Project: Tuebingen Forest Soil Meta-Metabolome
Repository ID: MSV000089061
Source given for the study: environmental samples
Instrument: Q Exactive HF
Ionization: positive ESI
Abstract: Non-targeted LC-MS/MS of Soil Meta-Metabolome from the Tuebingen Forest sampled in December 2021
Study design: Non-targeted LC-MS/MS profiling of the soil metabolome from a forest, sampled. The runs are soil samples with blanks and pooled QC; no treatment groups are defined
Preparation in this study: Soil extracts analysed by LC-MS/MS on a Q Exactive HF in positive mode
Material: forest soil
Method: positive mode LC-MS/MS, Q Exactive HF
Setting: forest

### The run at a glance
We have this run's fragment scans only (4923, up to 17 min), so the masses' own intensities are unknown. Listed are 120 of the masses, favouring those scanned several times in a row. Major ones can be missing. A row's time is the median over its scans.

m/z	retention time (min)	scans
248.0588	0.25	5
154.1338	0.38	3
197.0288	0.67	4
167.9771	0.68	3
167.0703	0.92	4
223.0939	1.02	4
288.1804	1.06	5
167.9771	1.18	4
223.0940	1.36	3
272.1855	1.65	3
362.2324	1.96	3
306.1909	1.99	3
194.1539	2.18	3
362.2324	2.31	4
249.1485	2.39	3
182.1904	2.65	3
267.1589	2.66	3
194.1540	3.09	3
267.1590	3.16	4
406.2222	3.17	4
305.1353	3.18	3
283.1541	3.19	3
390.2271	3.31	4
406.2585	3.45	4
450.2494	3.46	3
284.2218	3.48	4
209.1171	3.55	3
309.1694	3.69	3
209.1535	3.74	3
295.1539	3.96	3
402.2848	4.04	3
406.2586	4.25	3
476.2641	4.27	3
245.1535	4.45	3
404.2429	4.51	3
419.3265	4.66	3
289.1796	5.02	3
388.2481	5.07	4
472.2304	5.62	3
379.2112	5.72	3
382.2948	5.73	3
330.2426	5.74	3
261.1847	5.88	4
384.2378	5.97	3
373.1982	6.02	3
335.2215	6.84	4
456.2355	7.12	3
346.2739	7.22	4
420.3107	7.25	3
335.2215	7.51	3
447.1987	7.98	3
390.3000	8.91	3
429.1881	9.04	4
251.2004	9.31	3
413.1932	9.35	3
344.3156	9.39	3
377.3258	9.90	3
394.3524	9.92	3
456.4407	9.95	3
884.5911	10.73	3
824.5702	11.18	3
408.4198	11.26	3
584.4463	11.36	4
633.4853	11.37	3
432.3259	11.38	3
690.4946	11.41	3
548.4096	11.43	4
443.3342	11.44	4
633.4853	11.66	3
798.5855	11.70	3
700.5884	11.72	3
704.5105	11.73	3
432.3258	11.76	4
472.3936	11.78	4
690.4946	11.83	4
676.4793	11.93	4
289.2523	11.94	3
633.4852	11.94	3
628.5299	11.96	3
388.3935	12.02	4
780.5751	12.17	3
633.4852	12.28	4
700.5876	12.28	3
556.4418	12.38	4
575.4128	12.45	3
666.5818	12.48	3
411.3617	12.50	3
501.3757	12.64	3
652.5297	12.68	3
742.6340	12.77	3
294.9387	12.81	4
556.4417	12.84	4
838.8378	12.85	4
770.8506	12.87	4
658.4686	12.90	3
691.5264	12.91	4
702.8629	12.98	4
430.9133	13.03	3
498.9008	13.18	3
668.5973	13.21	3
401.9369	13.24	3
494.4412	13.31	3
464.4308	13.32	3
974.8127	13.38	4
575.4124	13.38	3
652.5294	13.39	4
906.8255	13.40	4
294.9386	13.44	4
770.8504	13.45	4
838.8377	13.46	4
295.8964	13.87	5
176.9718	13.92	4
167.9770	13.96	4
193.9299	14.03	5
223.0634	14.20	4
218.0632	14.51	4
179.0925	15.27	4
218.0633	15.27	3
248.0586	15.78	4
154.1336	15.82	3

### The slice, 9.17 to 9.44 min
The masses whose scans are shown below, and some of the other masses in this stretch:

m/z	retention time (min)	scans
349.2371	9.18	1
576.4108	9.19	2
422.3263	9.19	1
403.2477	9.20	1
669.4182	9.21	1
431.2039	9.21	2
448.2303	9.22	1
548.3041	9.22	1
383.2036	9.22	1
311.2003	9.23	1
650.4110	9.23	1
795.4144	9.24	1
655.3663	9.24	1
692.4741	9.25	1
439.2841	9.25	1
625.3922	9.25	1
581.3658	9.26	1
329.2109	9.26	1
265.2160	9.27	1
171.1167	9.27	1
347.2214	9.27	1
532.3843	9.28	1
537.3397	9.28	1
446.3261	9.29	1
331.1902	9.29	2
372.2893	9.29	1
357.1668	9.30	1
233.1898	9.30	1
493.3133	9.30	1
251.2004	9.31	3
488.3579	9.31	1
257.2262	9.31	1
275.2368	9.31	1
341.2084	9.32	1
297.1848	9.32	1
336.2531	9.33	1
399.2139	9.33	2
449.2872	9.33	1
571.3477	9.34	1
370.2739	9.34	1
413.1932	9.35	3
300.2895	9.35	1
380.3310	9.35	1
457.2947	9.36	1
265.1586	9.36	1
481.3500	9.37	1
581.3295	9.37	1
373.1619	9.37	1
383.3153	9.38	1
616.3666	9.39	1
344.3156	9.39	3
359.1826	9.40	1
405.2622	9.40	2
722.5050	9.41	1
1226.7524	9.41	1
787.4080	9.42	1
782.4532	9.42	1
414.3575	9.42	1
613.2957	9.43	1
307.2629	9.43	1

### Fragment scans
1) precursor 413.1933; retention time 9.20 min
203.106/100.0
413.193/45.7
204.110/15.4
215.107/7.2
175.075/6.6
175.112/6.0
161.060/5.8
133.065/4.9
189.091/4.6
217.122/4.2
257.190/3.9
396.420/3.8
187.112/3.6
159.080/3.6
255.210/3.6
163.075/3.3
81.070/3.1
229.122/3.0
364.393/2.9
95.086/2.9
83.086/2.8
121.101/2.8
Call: Likely formula C22H30O6 ([M+Na]+, ion C22H30NaO6+). Estimated probability 0.76.
Annotated peaks: 133.065 C9H9O+; 161.060 C10H9O2+; 175.075 C11H11O2+; 175.112 C12H15O+; 189.091 C12H13O2+; 203.106 C13H15O2+; 215.107 C14H15O2+; 217.122 C14H17O2+; 413.193 C22H30NaO6+ (precursor)

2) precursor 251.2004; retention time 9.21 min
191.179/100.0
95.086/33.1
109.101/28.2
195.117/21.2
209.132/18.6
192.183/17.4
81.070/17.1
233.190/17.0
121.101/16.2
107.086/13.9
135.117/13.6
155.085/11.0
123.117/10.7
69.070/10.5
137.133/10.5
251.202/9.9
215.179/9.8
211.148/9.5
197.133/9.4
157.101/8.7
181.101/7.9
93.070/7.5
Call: Likely formula C16H26O2 ([M+H]+, ion C16H27O2+). Estimated probability 0.73.
Annotated peaks: 69.070 C5H9+; 81.070 C6H9+; 93.070 C7H9+; 95.086 C7H11+; 107.086 C8H11+; 109.101 C8H13+; 137.133 C10H17+; 191.179 C14H23+; 215.179 C16H23+; 233.190 C16H25O+; 251.202 C16H27O2+ (precursor)
Ranked candidates for C16H26O2 [M+H]+: Sclareolide, CC1(C)CCCC2(C)C1CCC1(C)OC(=O)CC12 0.12; CC1CCC2C(C)(C)CCCC23OC(=O)CC13C 0.07; CC1CCC2C(C)(C)CCCC23CC(=O)OC13C 0.05; CC1CC2C(C)(C)CCCC2(C)C2CC(=O)OC12 0.04; other 0.72

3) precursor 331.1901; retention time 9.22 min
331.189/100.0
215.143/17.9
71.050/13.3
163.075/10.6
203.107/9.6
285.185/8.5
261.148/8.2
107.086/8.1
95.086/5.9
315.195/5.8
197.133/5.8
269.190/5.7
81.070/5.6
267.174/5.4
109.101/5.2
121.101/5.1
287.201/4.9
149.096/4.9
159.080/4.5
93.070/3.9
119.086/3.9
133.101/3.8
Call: Likely formula C20H26O4 ([M+H]+, ion C20H27O4+). Estimated probability 0.93.
Annotated peaks: 71.050 C4H7O+; 81.070 C6H9+; 93.070 C7H9+; 95.086 C7H11+; 107.086 C8H11+; 109.101 C8H13+; 119.086 C9H11+; 149.096 C10H13O+; 159.080 C11H11O+; 163.075 C10H11O2+; 197.133 C15H17+; 203.107 C13H15O2+; 215.143 C15H19O+; 261.148 C16H21O3+; 267.174 C19H23O+; 269.190 C19H25O+; 285.185 C19H25O2+; 287.201 C19H27O2+; 331.189 C20H27O4+ (precursor)

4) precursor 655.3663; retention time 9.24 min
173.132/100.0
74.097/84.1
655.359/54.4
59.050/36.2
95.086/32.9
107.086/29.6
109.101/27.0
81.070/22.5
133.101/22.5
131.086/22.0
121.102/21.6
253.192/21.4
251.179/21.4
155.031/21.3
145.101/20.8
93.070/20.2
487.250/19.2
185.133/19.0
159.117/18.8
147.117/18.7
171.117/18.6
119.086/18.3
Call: Small ions: 119.086 C9H11+, 109.101 C8H13+, 107.086 C8H11+, 95.086 C7H11+, 93.070 C7H9+, 81.070 C6H9+, 74.097 C4H12N+. Formula: undetermined. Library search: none.

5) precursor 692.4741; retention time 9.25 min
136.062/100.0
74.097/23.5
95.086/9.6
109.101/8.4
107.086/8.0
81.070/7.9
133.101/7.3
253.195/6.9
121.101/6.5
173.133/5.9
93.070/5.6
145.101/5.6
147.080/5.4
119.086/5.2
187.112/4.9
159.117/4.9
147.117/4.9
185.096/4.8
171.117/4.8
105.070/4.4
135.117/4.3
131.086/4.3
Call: Small ions: 136.062 C5H6N5+, 119.086 C9H11+, 109.101 C8H13+, 107.086 C8H11+, 95.086 C7H11+, 93.070 C7H9+, 81.070 C6H9+, 74.097 C4H12N+. Often a marker: 136.062 (protonated adenine); isomers are possible. Formula: undetermined. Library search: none.

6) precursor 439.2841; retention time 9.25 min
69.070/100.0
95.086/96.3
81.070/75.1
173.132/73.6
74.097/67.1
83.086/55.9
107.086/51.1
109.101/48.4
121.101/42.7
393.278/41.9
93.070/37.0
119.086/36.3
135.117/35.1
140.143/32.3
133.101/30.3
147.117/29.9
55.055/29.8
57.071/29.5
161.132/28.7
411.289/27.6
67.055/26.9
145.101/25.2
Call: Ion formula C28H39O4+; adduct and structure open. Estimated probability 0.99.
Annotated peaks: 55.055 C4H7+; 57.071 C4H9+; 67.055 C5H7+; 69.070 C5H9+; 81.070 C6H9+; 83.086 C6H11+; 93.070 C7H9+; 95.086 C7H11+; 107.086 C8H11+; 109.101 C8H13+; 119.086 C9H11+; 161.132 C12H17+

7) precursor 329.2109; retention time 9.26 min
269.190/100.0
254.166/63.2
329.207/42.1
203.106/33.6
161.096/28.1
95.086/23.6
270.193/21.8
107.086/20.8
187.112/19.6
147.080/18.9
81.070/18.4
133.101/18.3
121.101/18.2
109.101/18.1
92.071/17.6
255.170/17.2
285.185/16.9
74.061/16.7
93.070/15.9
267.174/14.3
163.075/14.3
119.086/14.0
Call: Ion formula C21H29O3+; adduct and structure open. Estimated probability 1.00.
Annotated peaks: 81.070 C6H9+; 93.070 C7H9+; 95.086 C7H11+; 107.086 C8H11+; 109.101 C8H13+; 119.086 C9H11+; 161.096 C11H13O+; 163.075 C10H11O2+; 187.112 C13H15O+; 203.106 C13H15O2+; 254.166 C18H22O+•; 267.174 C19H23O+; 269.190 C19H25O+; 285.185 C19H25O2+

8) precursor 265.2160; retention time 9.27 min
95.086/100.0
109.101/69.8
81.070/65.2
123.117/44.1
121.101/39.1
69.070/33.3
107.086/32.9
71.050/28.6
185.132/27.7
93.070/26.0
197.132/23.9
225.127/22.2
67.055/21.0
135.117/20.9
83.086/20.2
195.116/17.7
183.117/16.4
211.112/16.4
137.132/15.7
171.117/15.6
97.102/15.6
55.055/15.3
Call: Ion formula C17H29O2+; adduct and structure open. Estimated probability 1.00. Likely class: Fatty Acyls.
Annotated peaks: 55.055 C4H7+; 67.055 C5H7+; 69.070 C5H9+; 71.050 C4H7O+; 81.070 C6H9+; 83.086 C6H11+; 93.070 C7H9+; 95.086 C7H11+; 97.102 C7H13+; 107.086 C8H11+; 109.101 C8H13+; 137.132 C10H17+; 185.132 C14H17+

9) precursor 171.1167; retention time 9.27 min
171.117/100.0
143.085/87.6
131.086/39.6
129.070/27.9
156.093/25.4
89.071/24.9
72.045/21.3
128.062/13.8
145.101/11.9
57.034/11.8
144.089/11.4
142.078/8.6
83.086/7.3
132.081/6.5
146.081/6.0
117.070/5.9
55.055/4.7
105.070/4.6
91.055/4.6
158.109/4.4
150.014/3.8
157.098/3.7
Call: Ion formula C13H15+; adduct and structure open. Estimated probability 0.98.
Annotated peaks: 55.055 C4H7+; 83.086 C6H11+; 91.055 C7H7+; 105.070 C8H9+; 117.070 C9H9+; 128.062 C10H8+•; 129.070 C10H9+; 143.085 C11H11+; 156.093 C12H12+•

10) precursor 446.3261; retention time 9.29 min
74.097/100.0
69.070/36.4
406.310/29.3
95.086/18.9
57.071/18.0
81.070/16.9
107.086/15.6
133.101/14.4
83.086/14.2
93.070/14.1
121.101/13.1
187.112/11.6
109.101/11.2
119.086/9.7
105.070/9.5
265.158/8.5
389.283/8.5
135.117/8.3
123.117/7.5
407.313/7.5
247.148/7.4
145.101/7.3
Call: Ion formula probably C27H44NO4+. Estimated probability 0.79.
Annotated peaks: 57.071 C4H9+; 69.070 C5H9+; 81.070 C6H9+; 83.086 C6H11+; 93.070 C7H9+; 95.086 C7H11+; 105.070 C8H9+; 107.086 C8H11+; 109.101 C8H13+; 119.086 C9H11+; 187.112 C13H15O+

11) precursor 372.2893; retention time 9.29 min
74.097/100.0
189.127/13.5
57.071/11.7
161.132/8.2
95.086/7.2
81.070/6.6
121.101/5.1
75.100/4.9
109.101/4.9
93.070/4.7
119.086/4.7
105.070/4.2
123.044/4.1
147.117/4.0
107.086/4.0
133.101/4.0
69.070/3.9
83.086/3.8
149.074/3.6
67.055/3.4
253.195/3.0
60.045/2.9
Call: Ion formula C24H38NO2+; adduct and structure open. Estimated probability 0.98.
Annotated peaks: 57.071 C4H9+; 74.097 C4H12N+; 81.070 C6H9+; 93.070 C7H9+; 95.086 C7H11+; 105.070 C8H9+; 107.086 C8H11+; 109.101 C8H13+; 119.086 C9H11+; 123.044 C7H7O2+; 161.132 C12H17+; 189.127 C13H17O+

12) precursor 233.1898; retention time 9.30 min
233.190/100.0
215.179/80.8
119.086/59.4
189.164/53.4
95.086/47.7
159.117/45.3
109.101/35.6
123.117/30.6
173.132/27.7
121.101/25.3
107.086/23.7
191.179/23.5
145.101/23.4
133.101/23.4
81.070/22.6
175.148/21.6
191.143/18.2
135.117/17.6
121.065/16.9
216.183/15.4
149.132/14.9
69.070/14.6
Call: Elutes with scan 2, and the two masses fit one molecule, C16H26O2, as [M+H]+ there and [M+H-H2O]+ here. So this ion is probably C16H25O+.
Annotated peaks: 69.070 C5H9+; 81.070 C6H9+; 95.086 C7H11+; 107.086 C8H11+; 109.101 C8H13+; 119.086 C9H11+; 121.065 C8H9O+; 149.132 C11H17+; 175.148 C13H19+; 189.164 C14H21+; 191.143 C13H19O+; 191.179 C14H23+; 215.179 C16H23+; 233.190 C16H25O+ (precursor)

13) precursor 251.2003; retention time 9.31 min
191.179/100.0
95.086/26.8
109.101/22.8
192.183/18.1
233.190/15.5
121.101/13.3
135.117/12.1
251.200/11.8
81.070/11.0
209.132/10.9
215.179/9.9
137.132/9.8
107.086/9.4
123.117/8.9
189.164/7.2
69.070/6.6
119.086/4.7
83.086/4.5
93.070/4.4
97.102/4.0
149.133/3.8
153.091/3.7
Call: Likely formula C16H26O2 ([M+H]+, ion C16H27O2+). Estimated probability 0.97.
Annotated peaks: 69.070 C5H9+; 81.070 C6H9+; 83.086 C6H11+; 93.070 C7H9+; 95.086 C7H11+; 107.086 C8H11+; 109.101 C8H13+; 119.086 C9H11+; 137.132 C10H17+; 189.164 C14H21+; 191.179 C14H23+; 215.179 C16H23+; 233.190 C16H25O+; 251.200 C16H27O2+ (precursor)
Ranked candidates for C16H26O2 [M+H]+: Sclareolide, CC1(C)CCCC2(C)C1CCC1(C)OC(=O)CC12 0.38; CC1CCC2C(C)(C)CCCC23CC(=O)OC13C 0.04; CC1CC2C(C)(C)CCCC2(C)C2CC(=O)OC12 0.04; CC1CCCC2(C)C1CCC(C)C21CCC(=O)O1 0.03; other 0.51

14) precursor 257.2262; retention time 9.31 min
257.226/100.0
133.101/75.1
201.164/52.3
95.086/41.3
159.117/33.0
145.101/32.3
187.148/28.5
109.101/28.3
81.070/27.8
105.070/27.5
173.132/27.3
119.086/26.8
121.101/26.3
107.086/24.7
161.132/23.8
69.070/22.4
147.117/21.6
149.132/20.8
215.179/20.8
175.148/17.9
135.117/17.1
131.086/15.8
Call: Ion formula C19H29+; adduct and structure open. Estimated probability 0.99.
Annotated peaks: 69.070 C5H9+; 81.070 C6H9+; 95.086 C7H11+; 105.070 C8H9+; 107.086 C8H11+; 109.101 C8H13+; 119.086 C9H11+; 149.132 C11H17+; 161.132 C12H17+; 175.148 C13H19+; 187.148 C14H19+; 201.164 C15H21+; 215.179 C16H23+; 257.226 C19H29+ (precursor)

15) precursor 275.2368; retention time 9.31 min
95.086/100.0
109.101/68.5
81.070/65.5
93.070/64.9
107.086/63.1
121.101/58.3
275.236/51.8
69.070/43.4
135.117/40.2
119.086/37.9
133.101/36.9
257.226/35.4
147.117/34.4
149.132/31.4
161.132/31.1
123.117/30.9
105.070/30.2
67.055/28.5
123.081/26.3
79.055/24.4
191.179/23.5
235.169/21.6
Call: Ion formula C19H31O+; adduct and structure open. Estimated probability 1.00.
Annotated peaks: 67.055 C5H7+; 69.070 C5H9+; 79.055 C6H7+; 81.070 C6H9+; 93.070 C7H9+; 95.086 C7H11+; 105.070 C8H9+; 107.086 C8H11+; 109.101 C8H13+; 119.086 C9H11+; 123.081 C8H11O+; 149.132 C11H17+; 161.132 C12H17+; 191.179 C14H23+; 275.236 C19H31O+ (precursor)

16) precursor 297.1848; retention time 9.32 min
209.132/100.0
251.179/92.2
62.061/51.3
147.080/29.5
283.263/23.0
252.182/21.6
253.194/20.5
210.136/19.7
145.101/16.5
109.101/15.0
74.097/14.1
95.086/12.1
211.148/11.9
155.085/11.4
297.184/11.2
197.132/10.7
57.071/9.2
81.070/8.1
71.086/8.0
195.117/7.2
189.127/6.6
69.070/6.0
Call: Ion formula C20H25O2+; adduct and structure open. Estimated probability 1.00.
Annotated peaks: 57.071 C4H9+; 69.070 C5H9+; 71.086 C5H11+; 81.070 C6H9+; 95.086 C7H11+; 109.101 C8H13+; 155.085 C12H11+; 189.127 C13H17O+; 195.117 C15H15+; 197.132 C15H17+; 209.132 C16H17+; 211.148 C16H19+; 251.179 C19H23+; 297.184 C20H25O2+ (precursor)

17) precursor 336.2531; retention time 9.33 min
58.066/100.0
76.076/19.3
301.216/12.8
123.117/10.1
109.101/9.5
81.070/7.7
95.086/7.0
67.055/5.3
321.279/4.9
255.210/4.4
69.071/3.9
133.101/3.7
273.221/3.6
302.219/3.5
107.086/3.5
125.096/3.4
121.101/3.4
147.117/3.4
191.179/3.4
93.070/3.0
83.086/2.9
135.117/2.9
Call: Ion formula C20H34NO3+; adduct and structure open. Estimated probability 1.00.
Annotated peaks: 67.055 C5H7+; 81.070 C6H9+; 95.086 C7H11+; 109.101 C8H13+; 301.216 C20H29O2+

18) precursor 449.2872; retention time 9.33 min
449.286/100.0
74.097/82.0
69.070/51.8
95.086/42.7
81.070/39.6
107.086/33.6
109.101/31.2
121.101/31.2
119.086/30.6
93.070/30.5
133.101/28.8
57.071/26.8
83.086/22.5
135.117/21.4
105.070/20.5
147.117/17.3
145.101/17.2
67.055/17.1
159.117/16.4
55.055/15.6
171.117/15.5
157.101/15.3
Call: Likely formula C24H42O6 ([M+Na]+, ion C24H42NaO6+). This ion alone may not settle the call. Estimated probability 0.85.
Annotated peaks: 55.055 C4H7+; 57.071 C4H9+; 67.055 C5H7+; 69.070 C5H9+; 81.070 C6H9+; 83.086 C6H11+; 93.070 C7H9+; 95.086 C7H11+; 105.070 C8H9+; 107.086 C8H11+; 109.101 C8H13+; 119.086 C9H11+; 449.286 C24H42NaO6+ (precursor)

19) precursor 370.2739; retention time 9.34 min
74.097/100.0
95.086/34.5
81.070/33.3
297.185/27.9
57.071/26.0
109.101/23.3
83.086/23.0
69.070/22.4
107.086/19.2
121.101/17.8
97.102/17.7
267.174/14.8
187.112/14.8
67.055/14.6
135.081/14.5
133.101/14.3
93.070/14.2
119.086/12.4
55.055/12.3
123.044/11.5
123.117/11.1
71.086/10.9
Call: Ion formula C24H36NO2+; adduct and structure open. Estimated probability 0.98.
Annotated peaks: 55.055 C4H7+; 57.071 C4H9+; 67.055 C5H7+; 69.070 C5H9+; 71.086 C5H11+; 74.097 C4H12N+; 81.070 C6H9+; 83.086 C6H11+; 93.070 C7H9+; 95.086 C7H11+; 97.102 C7H13+; 107.086 C8H11+; 109.101 C8H13+; 119.086 C9H11+; 123.044 C7H7O2+; 135.081 C9H11O+; 187.112 C13H15O+; 267.174 C19H23O+; 297.185 C20H25O2+

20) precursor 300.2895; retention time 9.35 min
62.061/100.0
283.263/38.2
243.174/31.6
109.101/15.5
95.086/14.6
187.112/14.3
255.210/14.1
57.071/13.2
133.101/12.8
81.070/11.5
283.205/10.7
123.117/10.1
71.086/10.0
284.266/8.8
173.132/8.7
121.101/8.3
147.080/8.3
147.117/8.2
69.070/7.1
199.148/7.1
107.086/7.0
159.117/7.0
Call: Lipid: NAE 16:0 (C18H37NO2, [M+H]+).
Annotated peaks: 57.071 C4H9+; 62.061 C2H8NO+; 69.070 C5H9+; 71.086 C5H11+; 81.070 C6H9+; 95.086 C7H11+; 107.086 C8H11+; 109.101 C8H13+

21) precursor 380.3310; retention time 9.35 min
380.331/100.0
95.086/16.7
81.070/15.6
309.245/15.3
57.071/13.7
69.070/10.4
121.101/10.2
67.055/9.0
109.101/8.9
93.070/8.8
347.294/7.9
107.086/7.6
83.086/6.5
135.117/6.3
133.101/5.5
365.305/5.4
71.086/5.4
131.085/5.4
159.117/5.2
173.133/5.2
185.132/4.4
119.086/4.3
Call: Ranked ion formulas (unconfirmed): C27H42N+ 0.77. Under C27H42N+: fragments: 185.132 C14H17+, 119.086 C9H11+, 109.101 C8H13+, 107.086 C8H11+, 95.086 C7H11+, 93.070 C7H9+, 83.086 C6H11+, 81.070 C6H9+, 71.086 C5H11+, 69.070 C5H9+, 67.055 C5H7+, 57.071 C4H9+. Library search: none.

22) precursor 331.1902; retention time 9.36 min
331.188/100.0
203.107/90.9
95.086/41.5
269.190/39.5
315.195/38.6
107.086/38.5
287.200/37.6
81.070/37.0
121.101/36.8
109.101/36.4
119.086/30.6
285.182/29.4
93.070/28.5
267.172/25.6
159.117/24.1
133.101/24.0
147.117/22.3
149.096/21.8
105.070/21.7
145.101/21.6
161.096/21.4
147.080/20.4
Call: Neutral losses: CO2 to 287.200. Small ions: 161.096 C11H13O+, 149.096 C10H13O+, 119.086 C9H11+, 109.101 C8H13+, 107.086 C8H11+, 105.070 C8H9+, 95.086 C7H11+, 93.070 C7H9+, 81.070 C6H9+. Formula: undetermined. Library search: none.

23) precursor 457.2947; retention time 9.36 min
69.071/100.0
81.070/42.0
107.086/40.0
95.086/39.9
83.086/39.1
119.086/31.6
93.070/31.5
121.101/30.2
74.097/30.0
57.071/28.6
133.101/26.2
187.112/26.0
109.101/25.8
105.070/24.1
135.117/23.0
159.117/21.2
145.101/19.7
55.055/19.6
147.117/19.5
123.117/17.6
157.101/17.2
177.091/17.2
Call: Ion formula C28H41O5+; adduct and structure open. Estimated probability 0.95.
Annotated peaks: 55.055 C4H7+; 57.071 C4H9+; 69.071 C5H9+; 81.070 C6H9+; 83.086 C6H11+; 93.070 C7H9+; 95.086 C7H11+; 105.070 C8H9+; 107.086 C8H11+; 109.101 C8H13+; 119.086 C9H11+; 177.091 C11H13O2+; 187.112 C13H15O+

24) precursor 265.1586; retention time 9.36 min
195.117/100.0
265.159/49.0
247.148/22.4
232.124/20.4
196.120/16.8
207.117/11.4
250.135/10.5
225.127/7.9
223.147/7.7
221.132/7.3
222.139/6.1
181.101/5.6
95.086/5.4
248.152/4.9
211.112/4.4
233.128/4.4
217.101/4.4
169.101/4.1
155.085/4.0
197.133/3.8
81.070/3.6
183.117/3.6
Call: Ion formula C19H21O+; adduct and structure open. Estimated probability 0.99.
Annotated peaks: 95.086 C7H11+; 169.101 C13H13+; 181.101 C14H13+; 195.117 C15H15+; 207.117 C16H15+; 211.112 C15H15O+; 217.101 C17H13+; 221.132 C17H17+; 225.127 C16H17O+; 232.124 C18H16+•; 247.148 C19H19+; 250.135 C18H18O+•; 265.159 C19H21O+ (precursor)

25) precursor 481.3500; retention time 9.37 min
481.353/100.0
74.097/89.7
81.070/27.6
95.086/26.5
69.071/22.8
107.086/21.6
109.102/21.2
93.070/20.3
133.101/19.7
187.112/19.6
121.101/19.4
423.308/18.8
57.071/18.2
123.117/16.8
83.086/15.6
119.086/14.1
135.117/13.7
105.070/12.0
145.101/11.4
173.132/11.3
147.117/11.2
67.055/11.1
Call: Small ions: 119.086 C9H11+, 109.102 C8H13+, 107.086 C8H11+, 105.070 C8H9+, 95.086 C7H11+, 93.070 C7H9+, 83.086 C6H11+, 81.070 C6H9+, 74.097 C4H12N+. Formula: undetermined. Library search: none.

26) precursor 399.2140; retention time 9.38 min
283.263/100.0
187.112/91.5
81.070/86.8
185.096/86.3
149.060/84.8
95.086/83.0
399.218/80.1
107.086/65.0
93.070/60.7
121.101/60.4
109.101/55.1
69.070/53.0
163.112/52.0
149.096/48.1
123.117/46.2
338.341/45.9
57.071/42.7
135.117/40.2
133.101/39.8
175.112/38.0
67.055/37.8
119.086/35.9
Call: Small ions: 163.112 C11H15O+, 149.096 C10H13O+, 119.086 C9H11+, 109.101 C8H13+, 107.086 C8H11+, 95.086 C7H11+, 93.070 C7H9+, 81.070 C6H9+, 69.070 C5H9+. Formula: undetermined. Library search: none.

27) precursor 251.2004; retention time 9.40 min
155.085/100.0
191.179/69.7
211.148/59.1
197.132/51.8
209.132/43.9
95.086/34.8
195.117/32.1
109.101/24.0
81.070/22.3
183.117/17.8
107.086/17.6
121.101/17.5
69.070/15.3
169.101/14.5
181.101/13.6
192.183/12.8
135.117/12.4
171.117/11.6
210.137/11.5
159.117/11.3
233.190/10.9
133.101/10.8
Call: Likely formula C16H26O2 ([M+H]+, ion C16H27O2+). Much of the strong signal is not assigned to this ion.

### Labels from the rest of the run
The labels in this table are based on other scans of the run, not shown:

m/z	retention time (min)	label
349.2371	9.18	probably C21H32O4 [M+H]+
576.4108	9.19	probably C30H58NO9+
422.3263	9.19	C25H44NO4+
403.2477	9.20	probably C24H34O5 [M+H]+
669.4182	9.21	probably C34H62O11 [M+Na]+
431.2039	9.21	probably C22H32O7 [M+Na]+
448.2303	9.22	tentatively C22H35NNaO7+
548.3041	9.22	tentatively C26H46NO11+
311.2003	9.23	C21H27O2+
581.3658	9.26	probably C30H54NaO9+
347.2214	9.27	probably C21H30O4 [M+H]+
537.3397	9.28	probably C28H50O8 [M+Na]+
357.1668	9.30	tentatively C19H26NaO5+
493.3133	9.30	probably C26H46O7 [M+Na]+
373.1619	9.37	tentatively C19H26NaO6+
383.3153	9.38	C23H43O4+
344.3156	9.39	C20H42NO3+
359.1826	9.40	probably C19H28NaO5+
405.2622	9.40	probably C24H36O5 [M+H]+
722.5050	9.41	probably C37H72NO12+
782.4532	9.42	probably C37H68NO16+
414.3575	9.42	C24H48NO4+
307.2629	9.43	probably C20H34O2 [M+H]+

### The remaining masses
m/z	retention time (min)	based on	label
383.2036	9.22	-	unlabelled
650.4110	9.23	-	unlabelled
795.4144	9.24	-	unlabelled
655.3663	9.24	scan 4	unlabelled
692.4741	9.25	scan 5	unlabelled
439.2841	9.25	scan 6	C28H39O4+
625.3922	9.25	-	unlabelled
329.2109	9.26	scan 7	C21H29O3+
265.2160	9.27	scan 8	C17H29O2+
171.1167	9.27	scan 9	C13H15+
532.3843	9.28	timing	probably [M+NH4]+ of the molecule that gives 537.3397 (C28H50O8)
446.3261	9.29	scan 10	tentatively C27H44NO4+
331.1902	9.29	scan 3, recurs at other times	probably C20H26O4 [M+H]+ (perhaps background, or a peak's tail)
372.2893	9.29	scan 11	C24H38NO2+
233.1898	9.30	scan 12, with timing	probably [M+H-H2O]+ of the molecule that gives 251.2004 (C16H26O2)
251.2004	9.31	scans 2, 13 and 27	probably C16H26O2 [M+H]+
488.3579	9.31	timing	probably [M+NH4]+ of the molecule that gives 493.3133 (C26H46O7)
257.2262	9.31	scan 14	C19H29+
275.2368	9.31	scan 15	C19H31O+
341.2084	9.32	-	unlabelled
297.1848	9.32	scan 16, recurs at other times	C20H25O2+ (perhaps background, or a peak's tail)
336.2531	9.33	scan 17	C20H34NO3+
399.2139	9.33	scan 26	unlabelled
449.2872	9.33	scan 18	probably C24H42O6 [M+Na]+
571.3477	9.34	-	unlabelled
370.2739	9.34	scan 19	C24H36NO2+
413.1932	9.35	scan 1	probably C22H30O6 [M+Na]+
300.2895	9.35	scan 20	NAE 16:0, C18H37NO2 [M+H]+
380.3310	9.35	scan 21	unlabelled
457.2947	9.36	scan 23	C28H41O5+
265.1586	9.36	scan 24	C19H21O+
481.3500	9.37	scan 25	unlabelled
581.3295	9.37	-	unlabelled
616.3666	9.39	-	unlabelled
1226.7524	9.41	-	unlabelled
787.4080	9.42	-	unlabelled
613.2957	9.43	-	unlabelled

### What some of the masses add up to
- At 9.28 min, 2 masses probably come from one molecule, C28H50O8: 537.3397 [M+Na]+ and 532.3843 [M+NH4]+.
- At 9.30 min, 2 masses probably come from one molecule, C26H46O7: 493.3133 [M+Na]+ and 488.3579 [M+NH4]+.
- At 9.31 min, 2 masses probably come from one molecule, C16H26O2: 251.2004 [M+H]+ and 233.1898 [M+H-H2O]+.